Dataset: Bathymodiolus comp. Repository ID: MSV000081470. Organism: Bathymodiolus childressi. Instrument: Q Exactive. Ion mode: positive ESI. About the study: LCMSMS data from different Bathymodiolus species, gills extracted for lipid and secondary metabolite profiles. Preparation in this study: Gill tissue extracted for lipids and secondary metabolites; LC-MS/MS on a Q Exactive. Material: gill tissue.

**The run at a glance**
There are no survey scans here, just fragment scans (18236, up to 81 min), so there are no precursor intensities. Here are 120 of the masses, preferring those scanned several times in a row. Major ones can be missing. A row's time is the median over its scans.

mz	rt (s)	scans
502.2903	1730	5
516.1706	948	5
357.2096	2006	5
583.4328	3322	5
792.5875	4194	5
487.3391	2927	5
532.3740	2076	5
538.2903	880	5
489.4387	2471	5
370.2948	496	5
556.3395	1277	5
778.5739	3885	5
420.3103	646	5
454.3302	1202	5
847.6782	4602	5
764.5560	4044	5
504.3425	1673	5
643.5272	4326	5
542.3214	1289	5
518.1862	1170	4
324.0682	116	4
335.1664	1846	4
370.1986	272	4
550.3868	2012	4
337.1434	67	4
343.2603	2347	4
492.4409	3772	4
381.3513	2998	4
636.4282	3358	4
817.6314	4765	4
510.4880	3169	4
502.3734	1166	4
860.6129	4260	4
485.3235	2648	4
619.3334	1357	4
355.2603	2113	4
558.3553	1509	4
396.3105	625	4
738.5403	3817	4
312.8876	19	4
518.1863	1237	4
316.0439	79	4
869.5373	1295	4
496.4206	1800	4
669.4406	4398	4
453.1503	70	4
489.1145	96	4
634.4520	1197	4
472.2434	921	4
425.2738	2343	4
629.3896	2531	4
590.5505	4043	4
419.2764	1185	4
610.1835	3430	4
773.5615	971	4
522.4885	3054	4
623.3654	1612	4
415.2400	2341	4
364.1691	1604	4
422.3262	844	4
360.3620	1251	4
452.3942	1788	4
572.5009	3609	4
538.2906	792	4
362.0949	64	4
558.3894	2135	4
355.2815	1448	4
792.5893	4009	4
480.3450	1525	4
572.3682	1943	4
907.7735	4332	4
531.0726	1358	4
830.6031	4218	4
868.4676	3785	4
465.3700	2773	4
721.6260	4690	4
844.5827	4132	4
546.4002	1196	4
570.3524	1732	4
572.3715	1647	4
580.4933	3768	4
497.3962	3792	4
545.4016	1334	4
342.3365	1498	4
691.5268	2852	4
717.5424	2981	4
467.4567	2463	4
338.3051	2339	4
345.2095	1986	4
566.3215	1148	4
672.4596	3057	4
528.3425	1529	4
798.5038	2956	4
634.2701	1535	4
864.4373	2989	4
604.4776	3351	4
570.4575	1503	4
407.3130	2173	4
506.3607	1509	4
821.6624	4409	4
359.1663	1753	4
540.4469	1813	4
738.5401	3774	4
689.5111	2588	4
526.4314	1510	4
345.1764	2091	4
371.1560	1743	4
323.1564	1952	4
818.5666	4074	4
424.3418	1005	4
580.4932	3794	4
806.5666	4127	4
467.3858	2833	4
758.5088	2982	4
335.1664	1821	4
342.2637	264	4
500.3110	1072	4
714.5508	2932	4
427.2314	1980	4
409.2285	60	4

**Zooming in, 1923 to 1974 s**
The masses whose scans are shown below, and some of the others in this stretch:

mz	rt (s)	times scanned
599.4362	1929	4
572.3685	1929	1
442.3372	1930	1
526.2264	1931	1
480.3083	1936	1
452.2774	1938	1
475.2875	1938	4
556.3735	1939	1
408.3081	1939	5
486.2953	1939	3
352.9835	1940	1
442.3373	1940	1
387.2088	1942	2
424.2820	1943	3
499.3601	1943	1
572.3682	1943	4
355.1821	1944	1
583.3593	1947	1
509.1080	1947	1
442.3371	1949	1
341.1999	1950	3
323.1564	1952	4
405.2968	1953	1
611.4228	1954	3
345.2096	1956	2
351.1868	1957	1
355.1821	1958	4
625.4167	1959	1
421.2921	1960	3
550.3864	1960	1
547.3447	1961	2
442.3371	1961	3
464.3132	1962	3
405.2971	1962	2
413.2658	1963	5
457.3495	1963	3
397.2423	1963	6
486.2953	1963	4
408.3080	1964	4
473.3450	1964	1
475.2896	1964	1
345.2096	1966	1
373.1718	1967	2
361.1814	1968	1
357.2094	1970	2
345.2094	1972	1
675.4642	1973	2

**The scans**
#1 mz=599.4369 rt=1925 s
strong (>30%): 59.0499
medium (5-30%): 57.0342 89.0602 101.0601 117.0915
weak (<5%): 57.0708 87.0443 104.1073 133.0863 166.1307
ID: [M+H]+ of C30H62O11; a weak lead is CC(O)COC(C)COC(C)COC(C)COC(C)COCC(C)OCC(C)OCC(C)OCC(C)OCC(C)O or something close to it.
Peak formulas, by exact mass:
  57.0342 C3H5O+
  57.0708 C4H9+
  59.0499 C3H7O+
  87.0443 C4H7O2+
  89.0602 C4H9O2+
  101.0601 C5H9O2+
  117.0915 C6H13O2+
  133.0863 C6H13O3+

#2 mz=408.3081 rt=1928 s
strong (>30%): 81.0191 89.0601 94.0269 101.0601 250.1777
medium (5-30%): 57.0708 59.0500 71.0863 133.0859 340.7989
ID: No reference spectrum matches. Formula: undetermined. Fragments with one fitting formula: 133.0859 C6H13O3+, 101.0601 C5H9O2+, 89.0601 C4H9O2+, 71.0863 C5H11+. Possible markers: 133.0859 (polyethylene glycol unit), 89.0601 (polyethylene glycol unit).

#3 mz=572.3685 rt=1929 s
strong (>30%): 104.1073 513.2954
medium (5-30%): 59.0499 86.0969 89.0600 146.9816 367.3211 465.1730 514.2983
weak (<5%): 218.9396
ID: Likely formula C28H56NO7P ([M+Na]+, ion C28H56NNaO7P+). Likely class: Glycerophospholipids.
Peak formulas, by exact mass:
  59.0499 C3H7O+
  86.0969 C5H12N+
  104.1073 C5H14NO+
  146.9816 C2H5NaO4P+
  367.3211 C23H43O3+
  513.2954 C25H47NaO7P+ loss of C3H9N

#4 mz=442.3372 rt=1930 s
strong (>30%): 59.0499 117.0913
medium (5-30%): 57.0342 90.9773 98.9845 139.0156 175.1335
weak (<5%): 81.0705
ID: [M+NH4]+ of C21H44O8: PPG (7), CC(O)COC(C)COC(C)COC(C)COC(C)COC(C)COC(C)CO, or an isomer much like it. Likely class: Organooxygen compounds.
Ranked candidates for C21H44O8 [M+NH4]+:
  0.34 PPG (7), CC(O)COC(C)COC(C)COC(C)COC(C)COC(C)COC(C)CO
  0.06 CC(O)COCC(C)OCC(C)OCC(C)OCC(C)OCC(C)OCC(C)O
  0.60 other
Peak formulas, by exact mass:
  57.0342 C3H5O+
  59.0499 C3H7O+
  117.0913 C6H13O2+
  175.1335 C9H19O3+

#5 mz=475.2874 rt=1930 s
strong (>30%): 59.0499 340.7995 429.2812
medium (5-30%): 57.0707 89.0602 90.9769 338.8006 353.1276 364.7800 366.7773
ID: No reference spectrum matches. Formula: undetermined. Fragments with one fitting formula: 89.0602 C4H9O2+. Possible markers: 89.0602 (polyethylene glycol unit).

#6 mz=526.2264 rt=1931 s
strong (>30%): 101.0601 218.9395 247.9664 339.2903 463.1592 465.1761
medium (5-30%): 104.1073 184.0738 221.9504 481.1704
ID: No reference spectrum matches. Formula: undetermined. Precursor loses C2H7N to 481.1704. Fragments with one fitting formula: 104.1073 C5H14NO+, 101.0601 C5H9O2+. Possible markers: 104.1073 (choline).

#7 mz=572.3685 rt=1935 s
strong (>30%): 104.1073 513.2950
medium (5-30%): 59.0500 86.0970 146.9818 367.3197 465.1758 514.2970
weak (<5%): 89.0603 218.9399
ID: Likely formula C28H56NO7P ([M+Na]+, ion C28H56NNaO7P+).
Peak formulas, by exact mass:
  59.0500 C3H7O+
  86.0970 C5H12N+
  104.1073 C5H14NO+
  146.9818 C2H5NaO4P+
  367.3197 C21H44NaO3+
  513.2950 C25H47NaO7P+ loss of C3H9N

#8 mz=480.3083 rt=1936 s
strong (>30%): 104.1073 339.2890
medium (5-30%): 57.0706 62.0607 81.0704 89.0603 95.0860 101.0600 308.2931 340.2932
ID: LPE 18:1, C23H46NO7P, [M+H]+; lysophosphatidylethanolamine by its class-specific fragments.
Peak formulas, by exact mass:
  57.0706 C4H9+
  62.0607 C2H8NO+
  81.0704 C6H9+
  89.0603 C4H9O2+
  95.0860 C7H11+
  101.0600 C5H9O2+

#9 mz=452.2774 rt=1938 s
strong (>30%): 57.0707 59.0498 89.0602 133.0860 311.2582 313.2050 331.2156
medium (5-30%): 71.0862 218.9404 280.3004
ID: lysophosphatidylethanolamine; LPE 16:1; C21H42NO7P; [M+H]+.
Peak formulas, by exact mass:
  57.0707 C4H9+
  59.0498 C3H7O+
  71.0862 C5H11+
  89.0602 C4H9O2+
  133.0860 C6H13O3+
  280.3004 C19H38N+ loss of C2H5O7P
  311.2582 C19H35O3+ loss of C2H8NO4P
  313.2050 C20H27NO2+•
  331.2156 C20H29NO3+•

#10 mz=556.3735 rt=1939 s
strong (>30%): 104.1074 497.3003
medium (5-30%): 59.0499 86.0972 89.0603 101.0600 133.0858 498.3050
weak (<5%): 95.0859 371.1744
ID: Likely the lipid LPC O-20:2 (C28H56NO6P, [M+Na]+).
Peak formulas, by exact mass:
  59.0499 C3H7O+
  86.0972 C5H12N+
  95.0859 C7H11+
  101.0600 C5H9O2+
  104.1074 C5H14NO+
  497.3003 C25H47NaO6P+ loss of C3H9N

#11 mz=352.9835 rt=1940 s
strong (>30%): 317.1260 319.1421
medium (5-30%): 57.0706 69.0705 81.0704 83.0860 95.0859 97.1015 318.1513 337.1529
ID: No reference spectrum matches. Formula: undetermined. Fragments with one fitting formula: 97.1015 C7H13+, 95.0859 C7H11+, 83.0860 C6H11+, 81.0704 C6H9+, 69.0705 C5H9+.

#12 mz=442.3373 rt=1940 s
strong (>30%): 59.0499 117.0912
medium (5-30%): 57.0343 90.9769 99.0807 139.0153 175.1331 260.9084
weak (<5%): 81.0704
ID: [M+NH4]+ of C21H44O8: PPG (7), CC(O)COC(C)COC(C)COC(C)COC(C)COC(C)COC(C)CO, or an isomer much like it. Likely class: Organooxygen compounds.
Ranked candidates for C21H44O8 [M+NH4]+:
  0.34 PPG (7), CC(O)COC(C)COC(C)COC(C)COC(C)COC(C)COC(C)CO
  0.06 CC(O)COCC(C)OCC(C)OCC(C)OCC(C)OCC(C)OCC(C)O
  0.60 other
Peak formulas, by exact mass:
  57.0343 C3H5O+
  59.0499 C3H7O+
  99.0807 C6H11O+
  117.0912 C6H13O2+
  175.1331 C9H19O3+

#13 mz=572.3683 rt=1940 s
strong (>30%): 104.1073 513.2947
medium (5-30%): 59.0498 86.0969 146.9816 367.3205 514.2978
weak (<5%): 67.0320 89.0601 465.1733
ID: Likely formula C28H56NO7P ([M+Na]+, ion C28H56NNaO7P+). Likely class: Glycerophospholipids.
Peak formulas, by exact mass:
  59.0498 C3H7O+
  86.0969 C5H12N+
  104.1073 C5H14NO+
  146.9816 C2H5NaO4P+
  367.3205 C21H44NaO3+

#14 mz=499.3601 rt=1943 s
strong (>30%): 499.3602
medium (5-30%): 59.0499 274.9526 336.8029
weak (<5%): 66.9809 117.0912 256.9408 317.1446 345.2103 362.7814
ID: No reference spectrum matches. Formula: undetermined. Fragments with one fitting formula: 117.0912 C6H13O2+.

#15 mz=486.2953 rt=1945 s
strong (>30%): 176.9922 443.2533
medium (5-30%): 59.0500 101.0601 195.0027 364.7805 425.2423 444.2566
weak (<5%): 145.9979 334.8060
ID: Likely the lipid LPE O-18:2 (C23H46NO6P, [M+Na]+).
Peak formulas, by exact mass:
  59.0500 C3H7O+
  101.0601 C5H9O2+
  145.9979 C2H6NNaO3P+
  176.9922 C3H7NaO5P+
  195.0027 C3H9NaO6P+
  443.2533 C21H41NaO6P+ loss of C2H5N

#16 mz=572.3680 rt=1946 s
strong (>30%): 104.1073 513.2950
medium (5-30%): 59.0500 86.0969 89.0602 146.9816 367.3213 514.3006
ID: Likely formula C28H56NO7P ([M+Na]+, ion C28H56NNaO7P+). Likely class: Glycerophospholipids.
Peak formulas, by exact mass:
  59.0500 C3H7O+
  86.0969 C5H12N+
  104.1073 C5H14NO+
  146.9816 C2H5NaO4P+
  367.3213 C23H43O3+
  513.2950 C25H47NaO7P+ loss of C3H9N

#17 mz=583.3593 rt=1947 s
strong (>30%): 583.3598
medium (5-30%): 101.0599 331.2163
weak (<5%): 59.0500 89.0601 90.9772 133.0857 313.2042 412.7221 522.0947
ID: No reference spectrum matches. Formula: undetermined. Fragments with one fitting formula: 101.0599 C5H9O2+, 89.0601 C4H9O2+. Possible markers: 89.0601 (polyethylene glycol unit).

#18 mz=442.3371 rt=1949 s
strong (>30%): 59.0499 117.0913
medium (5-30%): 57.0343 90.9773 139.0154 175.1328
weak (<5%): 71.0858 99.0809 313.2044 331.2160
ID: [M+NH4]+ of C21H44O8: PPG (7), CC(O)COC(C)COC(C)COC(C)COC(C)COC(C)COC(C)CO, or an isomer much like it. Likely class: Organooxygen compounds.
Ranked candidates for C21H44O8 [M+NH4]+:
  0.33 PPG (7), CC(O)COC(C)COC(C)COC(C)COC(C)COC(C)COC(C)CO
  0.06 CC(O)COCC(C)OCC(C)OCC(C)OCC(C)OCC(C)OCC(C)O
  0.61 other
Peak formulas, by exact mass:
  57.0343 C3H5O+
  59.0499 C3H7O+
  99.0809 C6H11O+
  117.0913 C6H13O2+
  175.1328 C9H19O3+

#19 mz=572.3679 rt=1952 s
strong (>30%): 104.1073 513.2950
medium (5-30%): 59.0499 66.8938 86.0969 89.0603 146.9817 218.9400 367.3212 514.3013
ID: Likely formula C28H56NO7P ([M+Na]+, ion C28H56NNaO7P+).
Peak formulas, by exact mass:
  59.0499 C3H7O+
  86.0969 C5H12N+
  104.1073 C5H14NO+
  146.9817 C2H5NaO4P+
  367.3212 C23H43O3+
  513.2950 C25H47NaO7P+ loss of C3H9N

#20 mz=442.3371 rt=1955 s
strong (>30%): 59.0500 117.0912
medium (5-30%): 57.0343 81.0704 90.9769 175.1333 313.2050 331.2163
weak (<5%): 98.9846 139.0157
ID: [M+NH4]+ of C21H44O8: PPG (7), CC(O)COC(C)COC(C)COC(C)COC(C)COC(C)COC(C)CO, or an isomer much like it. Likely class: Organooxygen compounds.
Ranked candidates for C21H44O8 [M+NH4]+:
  0.34 PPG (7), CC(O)COC(C)COC(C)COC(C)COC(C)COC(C)COC(C)CO
  0.06 CC(O)COCC(C)OCC(C)OCC(C)OCC(C)OCC(C)OCC(C)O
  0.60 other
Peak formulas, by exact mass:
  57.0343 C3H5O+
  59.0500 C3H7O+
  81.0704 C6H9+
  117.0912 C6H13O2+
  175.1333 C9H19O3+

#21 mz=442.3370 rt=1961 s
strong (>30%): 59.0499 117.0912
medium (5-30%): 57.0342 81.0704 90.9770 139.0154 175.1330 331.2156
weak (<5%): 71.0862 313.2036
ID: [M+NH4]+ of C21H44O8: PPG (7), CC(O)COC(C)COC(C)COC(C)COC(C)COC(C)COC(C)CO, or an isomer much like it. Likely class: Organooxygen compounds.
Ranked candidates for C21H44O8 [M+NH4]+:
  0.33 PPG (7), CC(O)COC(C)COC(C)COC(C)COC(C)COC(C)COC(C)CO
  0.06 CC(O)COCC(C)OCC(C)OCC(C)OCC(C)OCC(C)OCC(C)O
  0.61 other
Peak formulas, by exact mass:
  57.0342 C3H5O+
  59.0499 C3H7O+
  81.0704 C6H9+
  117.0912 C6H13O2+
  175.1330 C9H19O3+

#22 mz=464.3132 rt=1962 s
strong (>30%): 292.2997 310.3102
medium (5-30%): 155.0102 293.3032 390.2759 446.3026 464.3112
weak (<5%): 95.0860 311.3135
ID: Composition C23H47NO6P+; not identified further.

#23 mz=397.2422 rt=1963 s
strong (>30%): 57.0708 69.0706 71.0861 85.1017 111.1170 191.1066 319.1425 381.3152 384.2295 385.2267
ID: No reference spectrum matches. Formula: undetermined. Fragments with one fitting formula: 111.1170 C8H15+, 85.1017 C6H13+, 71.0861 C5H11+, 69.0706 C5H9+.

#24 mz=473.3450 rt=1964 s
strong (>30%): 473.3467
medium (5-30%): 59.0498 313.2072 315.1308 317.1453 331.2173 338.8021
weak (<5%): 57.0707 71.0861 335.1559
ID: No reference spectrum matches. Formula: undetermined. Fragments with one fitting formula: 71.0861 C5H11+, 59.0498 C3H7O+.

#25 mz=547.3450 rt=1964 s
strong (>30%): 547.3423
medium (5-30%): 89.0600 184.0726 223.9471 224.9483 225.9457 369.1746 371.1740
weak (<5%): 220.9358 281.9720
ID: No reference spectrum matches. Formula: undetermined. Fragments with one fitting formula: 89.0600 C4H9O2+. Possible markers: 89.0600 (polyethylene glycol unit).

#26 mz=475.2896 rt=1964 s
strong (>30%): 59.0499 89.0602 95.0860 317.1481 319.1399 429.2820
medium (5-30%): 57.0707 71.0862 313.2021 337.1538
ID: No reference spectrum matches. Formula: undetermined. Fragments with one fitting formula: 95.0860 C7H11+, 89.0602 C4H9O2+, 71.0862 C5H11+. Possible markers: 89.0602 (polyethylene glycol unit).

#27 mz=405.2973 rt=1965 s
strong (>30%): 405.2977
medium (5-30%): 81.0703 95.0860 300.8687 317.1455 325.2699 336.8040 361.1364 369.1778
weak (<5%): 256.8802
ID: Composition C23H42NaO4+; not identified further. Another ion of the same compound would help confirm this.

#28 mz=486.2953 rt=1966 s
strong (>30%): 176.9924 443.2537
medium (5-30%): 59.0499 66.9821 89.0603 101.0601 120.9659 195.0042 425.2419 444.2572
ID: Likely the lipid LPE O-18:2 (C23H46NO6P, [M+Na]+).
Peak formulas, by exact mass:
  59.0499 C3H7O+
  101.0601 C5H9O2+
  176.9924 C3H7NaO5P+
  195.0042 C3H9NaO6P+
  443.2537 C21H41NaO6P+ loss of C2H5N

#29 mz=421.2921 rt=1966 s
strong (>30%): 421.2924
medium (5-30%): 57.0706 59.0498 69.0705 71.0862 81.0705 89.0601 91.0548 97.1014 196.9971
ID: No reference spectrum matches. Ranked ion formulas (unconfirmed): C23H42NaO5+ 0.10. Fragments with one fitting formula: 97.1014 C7H13+, 91.0548 C7H7+, 89.0601 C4H9O2+, 81.0705 C6H9+, 71.0862 C5H11+, 69.0705 C5H9+, 59.0498 C3H7O+, 57.0706 C4H9+. Possible markers: 91.0548 (benzyl or tropylium), 89.0601 (polyethylene glycol unit).

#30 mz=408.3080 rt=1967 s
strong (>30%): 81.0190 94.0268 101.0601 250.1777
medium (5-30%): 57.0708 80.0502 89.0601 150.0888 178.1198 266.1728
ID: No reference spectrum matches. Formula: undetermined. Fragments with one fitting formula: 101.0601 C5H9O2+, 89.0601 C4H9O2+, 80.0502 C5H6N+. Possible markers: 89.0601 (polyethylene glycol unit).

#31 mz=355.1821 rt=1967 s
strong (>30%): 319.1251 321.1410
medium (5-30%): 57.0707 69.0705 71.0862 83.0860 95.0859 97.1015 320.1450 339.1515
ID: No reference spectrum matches. Formula: undetermined. Precursor loses H2O + NH3 to 320.1450. Fragments with one fitting formula: 97.1015 C7H13+, 95.0859 C7H11+, 83.0860 C6H11+, 71.0862 C5H11+, 69.0705 C5H9+.

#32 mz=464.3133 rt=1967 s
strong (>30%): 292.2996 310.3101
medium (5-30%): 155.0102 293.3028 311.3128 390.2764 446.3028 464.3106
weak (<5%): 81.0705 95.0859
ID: Likely formula C23H46NO6P ([M+H]+, ion C23H47NO6P+).

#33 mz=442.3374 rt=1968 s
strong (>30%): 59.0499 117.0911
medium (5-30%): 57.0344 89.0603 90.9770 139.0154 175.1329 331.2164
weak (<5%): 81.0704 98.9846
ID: [M+NH4]+ of C21H44O8: PPG (7), CC(O)COC(C)COC(C)COC(C)COC(C)COC(C)COC(C)CO, or an isomer much like it. Likely class: Organooxygen compounds.
Ranked candidates for C21H44O8 [M+NH4]+:
  0.34 PPG (7), CC(O)COC(C)COC(C)COC(C)COC(C)COC(C)COC(C)CO
  0.06 CC(O)COCC(C)OCC(C)OCC(C)OCC(C)OCC(C)OCC(C)O
  0.60 other
Peak formulas, by exact mass:
  57.0344 C3H5O+
  59.0499 C3H7O+
  81.0704 C6H9+
  89.0603 C4H9O2+
  117.0911 C6H13O2+
  175.1329 C9H19O3+

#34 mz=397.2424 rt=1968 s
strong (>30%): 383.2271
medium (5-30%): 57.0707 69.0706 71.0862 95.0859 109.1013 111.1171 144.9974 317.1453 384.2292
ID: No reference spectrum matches. Formula: undetermined. Fragments with one fitting formula: 111.1171 C8H15+, 109.1013 C8H13+, 95.0859 C7H11+, 71.0862 C5H11+, 69.0706 C5H9+.

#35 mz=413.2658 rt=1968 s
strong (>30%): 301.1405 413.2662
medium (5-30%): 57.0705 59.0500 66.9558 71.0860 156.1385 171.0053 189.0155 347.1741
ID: Likely formula C24H38O4 ([M+Na]+, ion C24H38NaO4+).

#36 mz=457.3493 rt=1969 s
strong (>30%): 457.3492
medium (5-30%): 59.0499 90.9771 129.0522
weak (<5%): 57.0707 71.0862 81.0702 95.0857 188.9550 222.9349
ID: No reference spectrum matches. Formula: undetermined. Fragments with one fitting formula: 95.0857 C7H11+, 81.0702 C6H9+, 71.0862 C5H11+.

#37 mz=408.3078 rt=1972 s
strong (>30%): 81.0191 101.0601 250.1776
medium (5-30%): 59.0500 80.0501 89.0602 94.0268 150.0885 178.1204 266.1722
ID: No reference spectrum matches. Formula: undetermined. Fragments with one fitting formula: 101.0601 C5H9O2+, 89.0602 C4H9O2+, 80.0501 C5H6N+. Possible markers: 89.0602 (polyethylene glycol unit).

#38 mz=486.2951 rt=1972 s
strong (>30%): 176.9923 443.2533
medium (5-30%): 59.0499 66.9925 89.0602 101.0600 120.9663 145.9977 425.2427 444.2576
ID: Likely the lipid LPE O-18:2 (C23H46NO6P, [M+Na]+).
Peak formulas, by exact mass:
  59.0499 C3H7O+
  101.0600 C5H9O2+
  145.9977 C2H6NNaO3P+
  176.9923 C3H7NaO5P+
  425.2427 C21H39NaO5P+ loss of C2H7NO
  443.2533 C21H41NaO6P+ loss of C2H5N

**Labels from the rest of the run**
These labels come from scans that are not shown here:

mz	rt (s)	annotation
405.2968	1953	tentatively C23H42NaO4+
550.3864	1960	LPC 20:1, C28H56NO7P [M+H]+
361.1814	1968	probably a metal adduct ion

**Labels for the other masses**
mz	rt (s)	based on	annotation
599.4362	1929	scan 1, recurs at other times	tentatively CC(O)COC(C)COC(C)COC(C)COC(C)COCC(C)OCC(C)OCC(C)OCC(C)OCC(C)O or an isomer, C30H62O11 [M+H]+, usually a lab contaminant (perhaps background, or a peak's tail)
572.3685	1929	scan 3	probably C28H56NO7P [M+Na]+
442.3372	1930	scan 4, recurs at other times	PPG (7) or an isomer, C21H44O8 [M+NH4]+, usually a lab contaminant (perhaps background, or a peak's tail)
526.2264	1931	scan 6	unassigned
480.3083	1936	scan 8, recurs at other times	LPE 18:1, C23H46NO7P [M+H]+ (perhaps background, or a peak's tail)
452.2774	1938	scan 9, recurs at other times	LPE 16:1, C21H42NO7P [M+H]+ (perhaps background, or a peak's tail)
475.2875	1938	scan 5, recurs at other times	unassigned (perhaps background, or a peak's tail)
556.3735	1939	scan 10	likely LPC O-20:2, C28H56NO6P [M+Na]+
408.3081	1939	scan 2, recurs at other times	unassigned (perhaps background, or a peak's tail)
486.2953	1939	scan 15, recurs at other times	likely LPE O-18:2, C23H46NO6P [M+Na]+ (perhaps background, or a peak's tail)
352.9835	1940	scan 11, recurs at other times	unassigned (perhaps background, or a peak's tail)
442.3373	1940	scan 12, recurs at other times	PPG (7) or an isomer, C21H44O8 [M+NH4]+, usually a lab contaminant (perhaps background, or a peak's tail)
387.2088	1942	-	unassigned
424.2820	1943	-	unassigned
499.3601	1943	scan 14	unassigned
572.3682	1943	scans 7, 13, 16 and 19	probably C28H56NO7P [M+Na]+
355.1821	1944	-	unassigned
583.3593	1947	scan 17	unassigned
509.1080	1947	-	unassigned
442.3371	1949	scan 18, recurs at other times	PPG (7) or an isomer, C21H44O8 [M+NH4]+, usually a lab contaminant (perhaps background, or a peak's tail)
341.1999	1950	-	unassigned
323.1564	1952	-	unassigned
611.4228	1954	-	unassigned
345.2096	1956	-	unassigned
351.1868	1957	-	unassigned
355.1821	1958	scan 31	unassigned
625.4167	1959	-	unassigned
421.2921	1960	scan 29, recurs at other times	unassigned (perhaps background, or a peak's tail)
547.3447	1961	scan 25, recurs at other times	unassigned (perhaps background, or a peak's tail)
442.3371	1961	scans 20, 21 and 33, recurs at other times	PPG (7) or an isomer, C21H44O8 [M+NH4]+, usually a lab contaminant (perhaps background, or a peak's tail)
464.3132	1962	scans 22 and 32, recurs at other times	probably C23H46NO6P [M+H]+ (perhaps background, or a peak's tail)
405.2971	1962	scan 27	probably C23H42NaO4+
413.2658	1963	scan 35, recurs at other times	probably C24H38O4 [M+Na]+ (perhaps background, or a peak's tail)
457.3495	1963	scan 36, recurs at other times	unassigned (perhaps background, or a peak's tail)
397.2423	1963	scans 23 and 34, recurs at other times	unassigned (perhaps background, or a peak's tail)
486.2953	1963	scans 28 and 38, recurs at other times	likely LPE O-18:2, C23H46NO6P [M+Na]+ (perhaps background, or a peak's tail)
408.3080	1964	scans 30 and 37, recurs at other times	unassigned (perhaps background, or a peak's tail)
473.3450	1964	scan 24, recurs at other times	unassigned (perhaps background, or a peak's tail)
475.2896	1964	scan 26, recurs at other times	unassigned (perhaps background, or a peak's tail)
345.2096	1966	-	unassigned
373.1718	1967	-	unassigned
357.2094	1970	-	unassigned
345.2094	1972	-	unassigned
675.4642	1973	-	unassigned